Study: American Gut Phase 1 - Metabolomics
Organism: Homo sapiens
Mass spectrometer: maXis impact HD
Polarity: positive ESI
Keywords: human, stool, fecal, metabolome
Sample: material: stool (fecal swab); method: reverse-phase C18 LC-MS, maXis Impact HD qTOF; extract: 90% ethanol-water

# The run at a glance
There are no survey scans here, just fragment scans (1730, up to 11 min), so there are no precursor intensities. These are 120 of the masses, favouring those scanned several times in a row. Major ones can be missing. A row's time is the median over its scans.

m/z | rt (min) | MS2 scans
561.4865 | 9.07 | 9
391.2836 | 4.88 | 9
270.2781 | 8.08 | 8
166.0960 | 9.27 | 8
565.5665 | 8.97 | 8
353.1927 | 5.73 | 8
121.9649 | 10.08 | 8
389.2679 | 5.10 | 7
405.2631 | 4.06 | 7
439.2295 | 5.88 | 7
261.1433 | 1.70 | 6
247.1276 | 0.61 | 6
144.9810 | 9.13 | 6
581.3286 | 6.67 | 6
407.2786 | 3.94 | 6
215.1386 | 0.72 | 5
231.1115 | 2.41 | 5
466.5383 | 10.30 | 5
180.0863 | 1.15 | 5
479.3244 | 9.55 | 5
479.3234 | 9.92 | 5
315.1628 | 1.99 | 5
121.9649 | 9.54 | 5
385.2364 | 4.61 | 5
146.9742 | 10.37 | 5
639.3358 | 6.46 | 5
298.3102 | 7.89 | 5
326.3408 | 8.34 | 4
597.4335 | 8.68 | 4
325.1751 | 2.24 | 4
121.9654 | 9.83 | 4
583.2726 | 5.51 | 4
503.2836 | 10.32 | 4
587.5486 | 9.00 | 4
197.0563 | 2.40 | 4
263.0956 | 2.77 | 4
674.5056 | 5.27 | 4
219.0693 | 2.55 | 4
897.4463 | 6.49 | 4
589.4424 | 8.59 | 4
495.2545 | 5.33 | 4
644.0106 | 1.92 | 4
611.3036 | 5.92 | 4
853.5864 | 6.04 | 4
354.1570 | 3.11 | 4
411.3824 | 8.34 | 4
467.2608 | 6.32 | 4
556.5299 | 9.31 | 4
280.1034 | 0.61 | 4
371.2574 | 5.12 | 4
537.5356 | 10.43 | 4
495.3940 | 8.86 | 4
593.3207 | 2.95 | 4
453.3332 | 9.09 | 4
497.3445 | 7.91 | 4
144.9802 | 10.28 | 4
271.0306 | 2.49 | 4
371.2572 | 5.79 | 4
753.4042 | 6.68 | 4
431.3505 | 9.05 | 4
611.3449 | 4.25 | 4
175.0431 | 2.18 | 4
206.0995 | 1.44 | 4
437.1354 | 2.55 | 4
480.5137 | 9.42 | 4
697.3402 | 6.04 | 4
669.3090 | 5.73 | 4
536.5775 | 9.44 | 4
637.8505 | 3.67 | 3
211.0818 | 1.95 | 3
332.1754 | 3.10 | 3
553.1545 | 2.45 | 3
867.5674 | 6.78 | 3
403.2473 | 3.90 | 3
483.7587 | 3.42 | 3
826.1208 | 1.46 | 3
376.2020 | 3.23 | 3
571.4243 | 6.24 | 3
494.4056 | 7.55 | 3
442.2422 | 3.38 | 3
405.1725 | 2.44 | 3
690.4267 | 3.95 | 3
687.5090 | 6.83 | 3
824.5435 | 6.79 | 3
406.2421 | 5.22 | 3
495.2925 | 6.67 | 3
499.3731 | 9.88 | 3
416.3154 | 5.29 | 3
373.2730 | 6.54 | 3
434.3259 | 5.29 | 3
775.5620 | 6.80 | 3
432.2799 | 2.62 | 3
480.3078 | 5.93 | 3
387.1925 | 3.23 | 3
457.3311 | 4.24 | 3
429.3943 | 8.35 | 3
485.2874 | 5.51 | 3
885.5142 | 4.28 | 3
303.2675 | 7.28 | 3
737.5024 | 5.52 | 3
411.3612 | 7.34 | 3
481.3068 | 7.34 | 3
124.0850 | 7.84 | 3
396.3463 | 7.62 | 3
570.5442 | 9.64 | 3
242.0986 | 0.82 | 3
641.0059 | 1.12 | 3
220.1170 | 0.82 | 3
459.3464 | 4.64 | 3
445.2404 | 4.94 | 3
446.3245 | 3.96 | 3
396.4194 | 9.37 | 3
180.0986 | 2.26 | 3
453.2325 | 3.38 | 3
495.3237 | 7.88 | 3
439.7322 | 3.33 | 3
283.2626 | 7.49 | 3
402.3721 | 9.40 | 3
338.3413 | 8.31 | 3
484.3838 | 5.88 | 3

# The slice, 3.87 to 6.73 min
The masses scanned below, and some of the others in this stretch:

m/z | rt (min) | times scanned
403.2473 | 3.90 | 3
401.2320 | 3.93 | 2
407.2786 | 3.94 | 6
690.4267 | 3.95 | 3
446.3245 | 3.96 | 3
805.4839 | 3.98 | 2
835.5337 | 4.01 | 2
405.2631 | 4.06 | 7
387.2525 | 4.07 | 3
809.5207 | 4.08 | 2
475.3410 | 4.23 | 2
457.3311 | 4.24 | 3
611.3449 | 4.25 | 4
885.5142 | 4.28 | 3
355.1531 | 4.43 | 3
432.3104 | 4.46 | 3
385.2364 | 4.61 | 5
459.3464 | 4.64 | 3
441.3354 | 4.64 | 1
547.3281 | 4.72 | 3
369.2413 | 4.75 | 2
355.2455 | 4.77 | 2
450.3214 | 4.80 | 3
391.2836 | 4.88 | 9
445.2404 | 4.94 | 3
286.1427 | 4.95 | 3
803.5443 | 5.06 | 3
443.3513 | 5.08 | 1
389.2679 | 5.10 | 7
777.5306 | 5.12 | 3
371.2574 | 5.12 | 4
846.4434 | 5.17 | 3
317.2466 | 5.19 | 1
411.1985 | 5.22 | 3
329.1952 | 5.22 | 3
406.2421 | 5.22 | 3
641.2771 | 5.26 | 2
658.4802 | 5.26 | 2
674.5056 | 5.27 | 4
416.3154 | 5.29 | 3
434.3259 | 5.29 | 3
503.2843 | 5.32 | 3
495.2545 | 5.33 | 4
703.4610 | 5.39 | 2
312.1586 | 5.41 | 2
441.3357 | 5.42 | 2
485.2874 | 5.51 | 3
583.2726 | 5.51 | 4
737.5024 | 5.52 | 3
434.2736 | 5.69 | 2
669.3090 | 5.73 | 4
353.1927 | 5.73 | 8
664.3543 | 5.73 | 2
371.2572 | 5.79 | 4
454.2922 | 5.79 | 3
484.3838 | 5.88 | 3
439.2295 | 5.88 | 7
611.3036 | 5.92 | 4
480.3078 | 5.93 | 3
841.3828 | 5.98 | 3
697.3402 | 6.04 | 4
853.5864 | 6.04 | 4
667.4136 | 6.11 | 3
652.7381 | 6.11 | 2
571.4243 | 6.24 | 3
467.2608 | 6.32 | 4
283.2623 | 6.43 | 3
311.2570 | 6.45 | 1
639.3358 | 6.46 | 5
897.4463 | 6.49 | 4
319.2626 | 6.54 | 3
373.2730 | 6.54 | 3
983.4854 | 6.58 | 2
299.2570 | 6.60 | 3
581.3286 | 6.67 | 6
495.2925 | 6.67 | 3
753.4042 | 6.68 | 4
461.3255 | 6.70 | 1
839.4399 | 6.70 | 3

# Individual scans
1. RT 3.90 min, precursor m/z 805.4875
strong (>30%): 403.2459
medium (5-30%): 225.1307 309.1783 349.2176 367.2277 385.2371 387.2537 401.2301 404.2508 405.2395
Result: Ion formula probably C48H69O10+. A better scan would help confirm this. Estimated probability 0.84.
Peaks:
- 405.2395 C27H33O3+
- 403.2459 C24H35O5+
- 401.2301 C24H33O5+
- 385.2371 C24H33O4+
- 367.2277 C17H35O8+
- 349.2176 C17H33O7+
- 225.1307 C9H21O6+

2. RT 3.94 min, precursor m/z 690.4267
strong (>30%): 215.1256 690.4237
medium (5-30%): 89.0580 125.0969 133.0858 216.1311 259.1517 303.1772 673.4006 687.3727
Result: Likely formula C31H60O15 ([M+NH4]+, ion C31H64NO15+). A better scan would help confirm this. Estimated probability 0.88.
Peaks:
- 690.4237 precursor
- 673.4006 C31H61O15+ loss of NH3
- 303.1772 C15H27O6+
- 259.1517 C13H23O5+
- 215.1256 C11H19O4+
- 133.0858 C6H13O3+
- 89.0580 C4H9O2+
Ranked candidates for C31H60O15 [M+NH4]+:
- O=C(O)CCCCCCCC(=O)OCCOCCOCCOCCOCCOCCOCCOCCOCCOCCOCCO (in silico): 0.16
- something else: 0.84

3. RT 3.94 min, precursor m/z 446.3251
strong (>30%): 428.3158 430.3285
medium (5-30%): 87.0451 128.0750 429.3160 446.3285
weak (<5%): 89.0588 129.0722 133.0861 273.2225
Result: The ion is C27H44NO4+. A better scan would help confirm this. Estimated probability 0.96.
Peaks:
- 446.3285 precursor
- 428.3158 C27H42NO3+ loss of H2O

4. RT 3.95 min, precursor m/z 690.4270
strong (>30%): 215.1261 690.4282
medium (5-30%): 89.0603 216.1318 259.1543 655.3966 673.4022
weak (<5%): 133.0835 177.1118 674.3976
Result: Ion formula probably C31H64NO15+. This ion alone may not settle the call. Estimated probability 0.71.
Peaks:
- 690.4282 precursor
- 259.1543 C16H21NO2+•
- 215.1261 C11H19O4+
- 177.1118 C8H17O4+

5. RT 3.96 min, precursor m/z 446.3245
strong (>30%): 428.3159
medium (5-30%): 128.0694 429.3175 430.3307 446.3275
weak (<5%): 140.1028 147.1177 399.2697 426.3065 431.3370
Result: The ion is C27H44NO4+. Estimated probability 1.00. Class: Steroids and steroid derivatives.
Peaks:
- 446.3275 precursor
- 428.3159 C27H42NO3+ loss of H2O
- 128.0694 C6H10NO2+

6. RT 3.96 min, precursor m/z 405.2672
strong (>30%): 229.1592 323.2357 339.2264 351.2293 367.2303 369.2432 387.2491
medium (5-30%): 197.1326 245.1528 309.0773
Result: Mass differences fit 2 H2O to 369.2432. No confident formula. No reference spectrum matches.

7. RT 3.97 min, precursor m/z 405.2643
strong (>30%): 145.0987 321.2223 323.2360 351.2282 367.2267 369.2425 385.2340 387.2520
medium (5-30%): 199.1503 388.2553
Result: The ion is C24H37O5+. A better scan would help confirm this.

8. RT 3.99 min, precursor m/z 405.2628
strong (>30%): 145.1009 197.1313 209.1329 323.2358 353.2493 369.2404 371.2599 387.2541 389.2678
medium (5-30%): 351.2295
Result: The ion is C24H37O5+. A better scan would help confirm this.

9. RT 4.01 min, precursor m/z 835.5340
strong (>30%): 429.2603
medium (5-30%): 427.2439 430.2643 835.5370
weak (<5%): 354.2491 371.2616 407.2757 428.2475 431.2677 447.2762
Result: The ion is C48H76NaO10+. Estimated probability 0.97. Class: Steroids and steroid derivatives.

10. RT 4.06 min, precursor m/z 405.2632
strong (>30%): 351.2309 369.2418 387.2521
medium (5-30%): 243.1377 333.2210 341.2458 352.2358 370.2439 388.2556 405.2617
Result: Tentative: 3a-7,12-diketo-cholanic-acid (C24H36O5, [M+H]+), CC(CCC(=O)O)C1CCC2C3C(=O)CC4CC(O)CCC4(C)C3CC(=O)C12C, or a close isomer. Could also be CC(CCC(=O)O)C1CCC2C3C(=O)C(=O)C4CC(O)CCC4(C)C3CCC12C. Belongs to Lipids and lipid-like molecules / Steroids and steroid derivatives.
Peaks:
- 405.2617 precursor
- 387.2521 C24H35O4+ loss of H2O
- 369.2418 C24H33O3+ loss of 2 H2O
- 351.2309 C24H31O2+ loss of 3 H2O
- 341.2458 C23H33O2+ loss of CH2O2 + H2O
- 333.2210 C24H29O+
- 243.1377 C16H19O2+ loss of C8H18O3

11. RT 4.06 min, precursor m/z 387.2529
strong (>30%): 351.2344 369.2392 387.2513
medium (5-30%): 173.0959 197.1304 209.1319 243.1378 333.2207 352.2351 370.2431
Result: Comes out with scan 10, and the two masses fit one molecule, C24H36O5, as [M+H]+ there and [M+H-H2O]+ here. So this ion is probably C24H35O4+.
Peaks:
- 387.2513 precursor
- 369.2392 C24H33O3+ loss of H2O
- 333.2207 C24H29O+ loss of 3 H2O
- 243.1378 C16H19O2+ loss of C8H16O2
- 209.1319 C16H17+ loss of C8H18O4
- 197.1304 C15H17+ loss of C9H18O4
- 173.0959 C12H13O+

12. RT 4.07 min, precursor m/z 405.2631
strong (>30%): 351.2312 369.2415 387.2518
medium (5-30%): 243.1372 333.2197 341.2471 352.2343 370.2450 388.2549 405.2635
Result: The ion is C24H37O5+. Estimated probability 1.00. Class: Steroids and steroid derivatives.
Peaks:
- 405.2635 precursor
- 387.2518 C24H35O4+ loss of H2O
- 369.2415 C24H33O3+ loss of 2 H2O
- 351.2312 C24H31O2+ loss of 3 H2O
- 341.2471 C23H33O2+ loss of CH2O2 + H2O
- 333.2197 C24H29O+
- 243.1372 C16H19O2+ loss of C8H18O3

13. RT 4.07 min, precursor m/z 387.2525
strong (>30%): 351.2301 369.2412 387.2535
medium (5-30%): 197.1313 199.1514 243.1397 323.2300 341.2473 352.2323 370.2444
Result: Comes out with scan 10, and the two masses fit one molecule, C24H36O5, as [M+H]+ there and [M+H-H2O]+ here. That would make the ion C24H35O4+.
Peaks:
- 387.2535 precursor
- 369.2412 C24H33O3+ loss of H2O
- 351.2301 C24H31O2+ loss of 2 H2O
- 341.2473 C23H33O2+ loss of CH2O2
- 197.1313 C15H17+ loss of C9H18O4

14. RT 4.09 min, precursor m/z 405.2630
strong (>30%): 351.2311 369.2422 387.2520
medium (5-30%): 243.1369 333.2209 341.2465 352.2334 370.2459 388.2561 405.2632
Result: Level 2: 3a-7,12-diketo-cholanic-acid | C24H36O5 | [M+H]+ | CC(CCC(=O)O)C1CCC2C3C(=O)CC4CC(O)CCC4(C)C3CC(=O)C12C Could also be CC(CCC(=O)O)C1CCC2C3C(=O)C(=O)C4CC(O)CCC4(C)C3CCC12C. Compound class: Lipids and lipid-like molecules > Steroids and steroid derivatives.
Peaks:
- 405.2632 precursor
- 387.2520 C24H35O4+ loss of H2O
- 369.2422 C24H33O3+ loss of 2 H2O
- 351.2311 C24H31O2+ loss of 3 H2O
- 341.2465 C23H33O2+ loss of CH2O2 + H2O
- 333.2209 C24H29O+
- 243.1369 C16H19O2+ loss of C8H18O3

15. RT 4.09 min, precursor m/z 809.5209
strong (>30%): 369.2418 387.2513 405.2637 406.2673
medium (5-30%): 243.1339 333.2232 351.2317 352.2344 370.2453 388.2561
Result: Elutes with scan 14, and together they fit one molecule, C24H36O5, as [M+H]+ there and [2M+H]+ here. That would make the ion C48H73O10+.
Peaks:
- 405.2637 C24H37O5+
- 387.2513 C24H35O4+
- 369.2418 C24H33O3+
- 351.2317 C24H31O2+
- 333.2232 C17H33O6+

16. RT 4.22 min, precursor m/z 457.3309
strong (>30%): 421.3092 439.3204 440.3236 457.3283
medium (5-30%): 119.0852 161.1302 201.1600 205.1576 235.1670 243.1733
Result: The ion is C29H45O4+. Estimated probability 0.92.
Peaks:
- 457.3283 precursor
- 439.3204 C29H43O3+ loss of H2O
- 421.3092 C29H41O2+ loss of 2 H2O
- 243.1733 C17H23O+
- 235.1670 C15H23O2+
- 205.1576 C14H21O+
- 119.0852 C9H11+

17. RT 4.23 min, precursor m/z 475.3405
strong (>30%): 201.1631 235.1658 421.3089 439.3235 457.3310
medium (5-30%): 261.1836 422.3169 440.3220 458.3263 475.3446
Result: The ion is C29H47O5+. Estimated probability 0.94.
Peaks:
- 457.3310 C29H45O4+ loss of H2O
- 422.3169 C29H42O2+•
- 421.3089 C29H41O2+ loss of 3 H2O
- 261.1836 C17H25O2+
- 201.1631 C15H21+

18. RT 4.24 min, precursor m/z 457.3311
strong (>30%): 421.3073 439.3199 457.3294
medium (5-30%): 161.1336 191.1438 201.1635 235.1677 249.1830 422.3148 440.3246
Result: The ion is C29H45O4+. Estimated probability 0.93.
Peaks:
- 457.3294 precursor
- 439.3199 C29H43O3+ loss of H2O
- 422.3148 C29H42O2+•
- 421.3073 C29H41O2+ loss of 2 H2O
- 249.1830 C16H25O2+
- 235.1677 C15H23O2+
- 201.1635 C15H21+

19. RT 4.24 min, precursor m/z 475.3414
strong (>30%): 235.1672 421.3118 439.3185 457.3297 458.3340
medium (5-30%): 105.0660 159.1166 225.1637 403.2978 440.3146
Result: The ion is C29H47O5+. Estimated probability 0.94.
Peaks:
- 457.3297 C29H45O4+ loss of H2O
- 439.3185 C29H43O3+ loss of 2 H2O
- 403.2978 C29H39O+
- 235.1672 C15H23O2+
- 225.1637 C17H21+
- 159.1166 C12H15+
Ranked candidates for C29H46O5 [M+H]+:
- CC12CCC3(CCC4(C)C(=CCC5C6(C)CC(O)C(O)C(C)(CO)C6CCC54C)C3OC1O)C2: 0.16
- CC12CCC3(CC4=CCC5C6(C)CC(O)C(O)C(C)(CO)C6CCC5(C)C4(C)CC3OC1O)C2 (in silico): 0.05
- something else: 0.79

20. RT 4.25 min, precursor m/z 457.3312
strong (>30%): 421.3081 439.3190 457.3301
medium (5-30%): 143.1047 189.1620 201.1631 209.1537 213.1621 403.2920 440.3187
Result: The ion is C29H45O4+. Estimated probability 0.94.
Peaks:
- 457.3301 precursor
- 439.3190 C29H43O3+ loss of H2O
- 421.3081 C29H41O2+ loss of 2 H2O
- 213.1621 C16H21+
- 209.1537 C13H21O2+
- 201.1631 C15H21+
- 189.1620 C14H21+
- 143.1047 C8H15O2+

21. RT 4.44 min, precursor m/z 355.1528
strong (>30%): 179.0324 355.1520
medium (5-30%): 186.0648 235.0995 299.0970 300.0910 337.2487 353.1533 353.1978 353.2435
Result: Likely formula C21H22O5 ([M+H]+, ion C21H23O5+). Estimated probability 0.90. Class: Flavonoids.
Peaks:
- 355.1520 precursor
- 179.0324 C9H7O4+ loss of C12H16O
Ranked candidates for C21H22O5 [M+H]+:
- isoxanthohumol, COc1cc(O)c(CC=C(C)C)c2c1C(=O)CC(c1ccc(O)cc1)O2: 0.14
- C=C(C)CCc1c(O)cc(OC)c2c1OC(c1ccc(O)cc1)CC2=O: 0.11
- CC(C)=CCc1c(O)cc(CO)c2c1OC(c1ccc(O)cc1)CC2=O: 0.06
- something else: 0.69

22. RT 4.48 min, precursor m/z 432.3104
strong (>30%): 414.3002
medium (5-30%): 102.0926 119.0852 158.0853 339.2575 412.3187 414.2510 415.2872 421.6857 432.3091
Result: The ion is C26H42NO4+. Estimated probability 0.95.
Peaks:
- 432.3091 precursor
- 414.3002 C26H40NO3+ loss of H2O
- 119.0852 C9H11+

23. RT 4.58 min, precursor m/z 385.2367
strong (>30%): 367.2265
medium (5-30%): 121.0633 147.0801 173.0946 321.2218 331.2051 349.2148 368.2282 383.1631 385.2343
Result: Likely formula C24H32O4 ([M+H]+, ion C24H33O4+). Estimated probability 0.92.
Peaks:
- 385.2343 precursor
- 367.2265 C24H31O3+ loss of H2O
- 349.2148 C24H29O2+ loss of 2 H2O
- 331.2051 C24H27O+ loss of 3 H2O
- 173.0946 C12H13O+
- 147.0801 C10H11O+
- 121.0633 C8H9O+
Ranked candidates for C24H32O4 [M+H]+:
- CC(CCC(=O)O)C1CCC2C3CCC4=CC(=O)C=CC4(C)C3CC(=O)C12C: 0.29
- CC12C=CC(=O)C=C1CCC1C2CCC2(C)C1C1CCC1C2(O)CCC(=O)O: 0.07
- something else: 0.64

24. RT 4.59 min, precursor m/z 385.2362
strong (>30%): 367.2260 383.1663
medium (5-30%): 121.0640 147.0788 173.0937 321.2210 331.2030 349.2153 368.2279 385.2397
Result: Likely formula C24H32O4 ([M+H]+, ion C24H33O4+). Estimated probability 0.94.
Peaks:
- 367.2260 C24H31O3+ loss of H2O
- 349.2153 C24H29O2+ loss of 2 H2O
- 331.2030 C24H27O+ loss of 3 H2O
- 321.2210 C23H29O+ loss of CH2O2 + H2O
- 147.0788 C10H11O+
- 121.0640 C8H9O+
Ranked candidates for C24H32O4 [M+H]+:
- CC(CCC(=O)O)C1CCC2C3CCC4=CC(=O)C=CC4(C)C3CC(=O)C12C: 0.29
- CC12C=CC(=O)C=C1CCC1C2CCC2(C)C1C1CCC1C2(O)CCC(=O)O: 0.07
- something else: 0.64

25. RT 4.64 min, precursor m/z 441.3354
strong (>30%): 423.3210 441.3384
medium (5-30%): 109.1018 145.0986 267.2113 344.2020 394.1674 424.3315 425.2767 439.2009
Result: No confident formula. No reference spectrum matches.

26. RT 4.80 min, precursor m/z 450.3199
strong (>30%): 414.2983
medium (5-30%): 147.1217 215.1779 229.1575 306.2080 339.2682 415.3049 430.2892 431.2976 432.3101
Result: The ion is C26H44NO5+. Estimated probability 1.00. Class: Steroids and steroid derivatives.
Peaks:
- 432.3101 C26H42NO4+ loss of H2O
- 431.2976 C26H41NO4+•
- 415.3049 C26H41NO3+•
- 414.2983 C26H40NO3+ loss of 2 H2O
- 339.2682 C24H35O+
- 229.1575 C16H21O+
- 215.1779 C16H23+

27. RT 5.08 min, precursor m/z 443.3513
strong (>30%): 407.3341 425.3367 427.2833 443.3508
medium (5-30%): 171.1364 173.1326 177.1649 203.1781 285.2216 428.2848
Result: The ion is C29H47O3+.

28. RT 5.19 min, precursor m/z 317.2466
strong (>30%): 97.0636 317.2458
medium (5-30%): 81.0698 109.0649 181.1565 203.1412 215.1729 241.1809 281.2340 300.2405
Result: The ion is C21H33O2+. Estimated probability 1.00. Class: Steroids and steroid derivatives.
Peaks:
- 317.2458 precursor
- 203.1412 C14H19O+ loss of C7H14O
- 181.1565 C12H21O+ loss of C9H12O
- 109.0649 C7H9O+
- 97.0636 C6H9O+
- 81.0698 C6H9+
Ranked candidates for C21H32O2 [M+H]+:
- 20-hydroxypregn-4-en-3-one, CC(O)C1CCC2C3CCC4=CC(=O)CCC4(C)C3CCC12C: 0.22
- CCC12CCC3C(CCC4=CC(=O)CCC43C)C1CCC2(C)O: 0.07
- COC1(C)CCC2C3CCC4=CC(=O)CCC4(C)C3CCC21C: 0.07
- CC1(C)CC2C3CCC4=CC(=O)CCC4(C)C3CCC2(C)C1O: 0.07
- CC1CC2C3CCC4=CC(=O)CCC4(C)C3CCC2(C)C1(C)O: 0.06
- something else: 0.51

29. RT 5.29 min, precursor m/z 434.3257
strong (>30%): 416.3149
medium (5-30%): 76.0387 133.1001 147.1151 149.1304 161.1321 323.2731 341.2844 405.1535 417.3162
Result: Level 3: C26H43NO4 | [M+H]+ | Glycolithocholic acid or isomer | CC(CCC(=O)NCC(=O)O)C1CCC2C3CCC4CC(O)CCC4(C)C3CCC12C. (Lipids and lipid-like molecules > Steroids and steroid derivatives).
Peaks:
- 416.3149 C26H42NO3+ loss of H2O
- 323.2731 C24H35+
- 76.0387 C2H6NO2+

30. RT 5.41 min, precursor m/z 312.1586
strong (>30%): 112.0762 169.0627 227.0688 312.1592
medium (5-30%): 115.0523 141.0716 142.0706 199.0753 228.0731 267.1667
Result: The ion is C19H22NO3+. Estimated probability 1.00. Class: Benzodioxoles.
Peaks:
- 312.1592 precursor
- 227.0688 C14H11O3+ loss of C5H11N
- 199.0753 C13H11O2+ loss of C6H11NO
- 169.0627 C12H9O+ loss of C7H13NO2

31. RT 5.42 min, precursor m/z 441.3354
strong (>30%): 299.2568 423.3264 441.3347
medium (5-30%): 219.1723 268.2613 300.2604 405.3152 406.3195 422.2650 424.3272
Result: The ion is C29H45O3+. Estimated probability 0.94.
Peaks:
- 441.3347 precursor
- 405.3152 C29H41O+ loss of 2 H2O
- 299.2568 C18H35O3+ loss of C11H10
- 219.1723 C15H23O+

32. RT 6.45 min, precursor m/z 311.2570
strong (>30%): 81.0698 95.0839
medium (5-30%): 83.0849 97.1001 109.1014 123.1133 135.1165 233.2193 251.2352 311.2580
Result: The ion is C19H35O3+. Estimated probability 1.00. Class: Fatty Acyls.
Peaks:
- 311.2580 precursor
- 251.2352 C17H31O+ loss of C2H4O2
- 135.1165 C10H15+ loss of C9H20O3
- 109.1014 C8H13+
- 97.1001 C7H13+
- 95.0839 C7H11+
- 83.0849 C6H11+
- 81.0698 C6H9+

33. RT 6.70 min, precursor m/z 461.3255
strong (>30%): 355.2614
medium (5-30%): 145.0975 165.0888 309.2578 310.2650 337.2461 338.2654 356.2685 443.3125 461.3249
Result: The ion is C28H45O5+. Estimated probability 0.98. Class: Steroids and steroid derivatives.
Peaks:
- 461.3249 precursor
- 443.3125 C28H43O4+ loss of H2O
- 355.2614 C24H35O2+ loss of C4H10O3
- 309.2578 C23H33+ loss of C5H12O5
- 165.0888 C10H13O2+
Ranked candidates:
- CC(CCC(=O)OCC=CCO)C1CCC2C3CCC4CC(O)CCC4(C)C3CC(=O)C12C as [M+H]+: 0.16
- CC(CCC(=O)OCCOCCO)C1CCC2C3CCC4CC(O)CCC4(C)C3CC(=O)C12C as [M+H-H2O]+ (in silico): 0.12
- CCOC(=O)C1CCC2(C)C(CCC3C2CC(=O)C2(C)C(C(C)CCC(=O)OC)CCC32)C1 as [M+H]+: 0.03
- something else: 0.69

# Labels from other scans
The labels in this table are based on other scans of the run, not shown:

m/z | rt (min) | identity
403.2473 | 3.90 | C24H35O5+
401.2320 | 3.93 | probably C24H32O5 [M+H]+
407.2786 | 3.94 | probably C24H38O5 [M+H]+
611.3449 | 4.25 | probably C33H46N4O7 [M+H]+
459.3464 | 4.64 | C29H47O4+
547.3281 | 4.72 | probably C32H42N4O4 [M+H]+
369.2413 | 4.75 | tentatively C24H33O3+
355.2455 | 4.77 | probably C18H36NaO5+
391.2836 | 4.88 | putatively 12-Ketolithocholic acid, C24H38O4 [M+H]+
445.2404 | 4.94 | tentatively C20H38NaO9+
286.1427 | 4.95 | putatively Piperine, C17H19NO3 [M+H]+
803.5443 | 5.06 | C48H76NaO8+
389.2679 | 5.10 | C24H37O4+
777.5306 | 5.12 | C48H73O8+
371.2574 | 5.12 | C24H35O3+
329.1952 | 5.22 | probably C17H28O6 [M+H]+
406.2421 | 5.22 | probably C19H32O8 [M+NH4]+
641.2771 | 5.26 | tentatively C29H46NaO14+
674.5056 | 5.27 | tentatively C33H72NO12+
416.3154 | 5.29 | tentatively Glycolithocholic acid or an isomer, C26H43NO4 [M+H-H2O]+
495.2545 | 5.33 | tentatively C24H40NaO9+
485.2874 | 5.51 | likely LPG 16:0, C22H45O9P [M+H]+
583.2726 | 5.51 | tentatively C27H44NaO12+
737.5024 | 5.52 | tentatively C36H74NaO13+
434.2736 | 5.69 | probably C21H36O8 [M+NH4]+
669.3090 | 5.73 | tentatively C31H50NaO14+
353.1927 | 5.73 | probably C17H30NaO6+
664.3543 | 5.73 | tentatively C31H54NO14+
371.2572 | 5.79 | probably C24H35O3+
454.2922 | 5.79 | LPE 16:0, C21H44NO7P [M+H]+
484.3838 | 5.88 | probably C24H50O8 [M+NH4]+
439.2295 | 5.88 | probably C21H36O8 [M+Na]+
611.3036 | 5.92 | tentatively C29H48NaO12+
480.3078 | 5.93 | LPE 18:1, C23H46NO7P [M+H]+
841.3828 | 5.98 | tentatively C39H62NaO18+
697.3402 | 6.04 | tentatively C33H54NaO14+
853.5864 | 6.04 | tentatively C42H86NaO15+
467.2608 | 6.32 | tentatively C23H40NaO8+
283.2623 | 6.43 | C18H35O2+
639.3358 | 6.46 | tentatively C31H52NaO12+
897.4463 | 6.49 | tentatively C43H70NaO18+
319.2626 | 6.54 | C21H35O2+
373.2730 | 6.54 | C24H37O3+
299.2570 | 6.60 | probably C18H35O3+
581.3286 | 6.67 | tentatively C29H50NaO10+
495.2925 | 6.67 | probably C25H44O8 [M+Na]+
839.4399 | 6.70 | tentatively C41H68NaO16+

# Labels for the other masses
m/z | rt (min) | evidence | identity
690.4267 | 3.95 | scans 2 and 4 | probably C31H60O15 [M+NH4]+
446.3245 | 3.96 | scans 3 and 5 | probably C27H44NO4+
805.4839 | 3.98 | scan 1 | tentatively C48H69O10+
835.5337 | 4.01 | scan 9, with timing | probably [2M+Na]+ of the molecule that gives 407.2786 (C24H38O5)
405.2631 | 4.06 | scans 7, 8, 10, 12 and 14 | putatively 3a-7,12-diketo-cholanic-acid or an isomer, C24H36O5 [M+H]+
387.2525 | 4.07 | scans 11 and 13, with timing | probably [M+H-H2O]+ of the molecule that gives 405.2631 (putatively 3a-7,12-diketo-cholanic-acid or an isomer)
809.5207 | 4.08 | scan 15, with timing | probably [2M+H]+ of the molecule that gives 405.2631 (putatively 3a-7,12-diketo-cholanic-acid or an isomer)
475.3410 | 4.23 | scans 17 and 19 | C29H47O5+
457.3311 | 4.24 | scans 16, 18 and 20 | C29H45O4+
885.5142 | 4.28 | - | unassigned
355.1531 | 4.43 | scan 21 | probably C21H22O5 [M+H]+
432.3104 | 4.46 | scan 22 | C26H42NO4+
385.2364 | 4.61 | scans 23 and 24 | probably C24H32O4 [M+H]+
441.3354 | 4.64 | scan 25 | unassigned
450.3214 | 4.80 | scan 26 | C26H44NO5+
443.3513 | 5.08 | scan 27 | probably C29H47O3+
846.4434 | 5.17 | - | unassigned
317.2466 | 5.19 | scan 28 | C21H33O2+
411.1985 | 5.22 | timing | probably [M+Na]+ of the molecule that gives 406.2421 (C19H32O8)
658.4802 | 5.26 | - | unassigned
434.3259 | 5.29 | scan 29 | tentatively Glycolithocholic acid or an isomer, C26H43NO4 [M+H]+
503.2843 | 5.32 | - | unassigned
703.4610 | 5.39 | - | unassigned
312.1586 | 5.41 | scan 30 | C19H22NO3+
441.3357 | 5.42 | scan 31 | C29H45O3+
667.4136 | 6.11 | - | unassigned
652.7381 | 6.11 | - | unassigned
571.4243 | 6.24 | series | probably a PEG-type polymer or detergent, in a series 44.026 Da apart in neutral mass
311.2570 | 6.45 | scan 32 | C19H35O3+
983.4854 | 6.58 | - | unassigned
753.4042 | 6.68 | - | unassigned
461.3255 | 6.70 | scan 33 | C28H45O5+

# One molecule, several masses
- At 3.94 min, 2 masses probably come from one molecule, C24H38O5: 407.2786 [M+H]+ and 835.5337 [2M+Na]+.
- At 4.06 min, 3 masses probably come from one molecule, putatively 3a-7,12-diketo-cholanic-acid or an isomer (C24H36O5): 405.2631 [M+H]+, 387.2525 [M+H-H2O]+ and 809.5207 [2M+H]+.
- At 5.22 min, 2 masses probably come from one molecule, C19H32O8: 406.2421 [M+NH4]+ and 411.1985 [M+Na]+.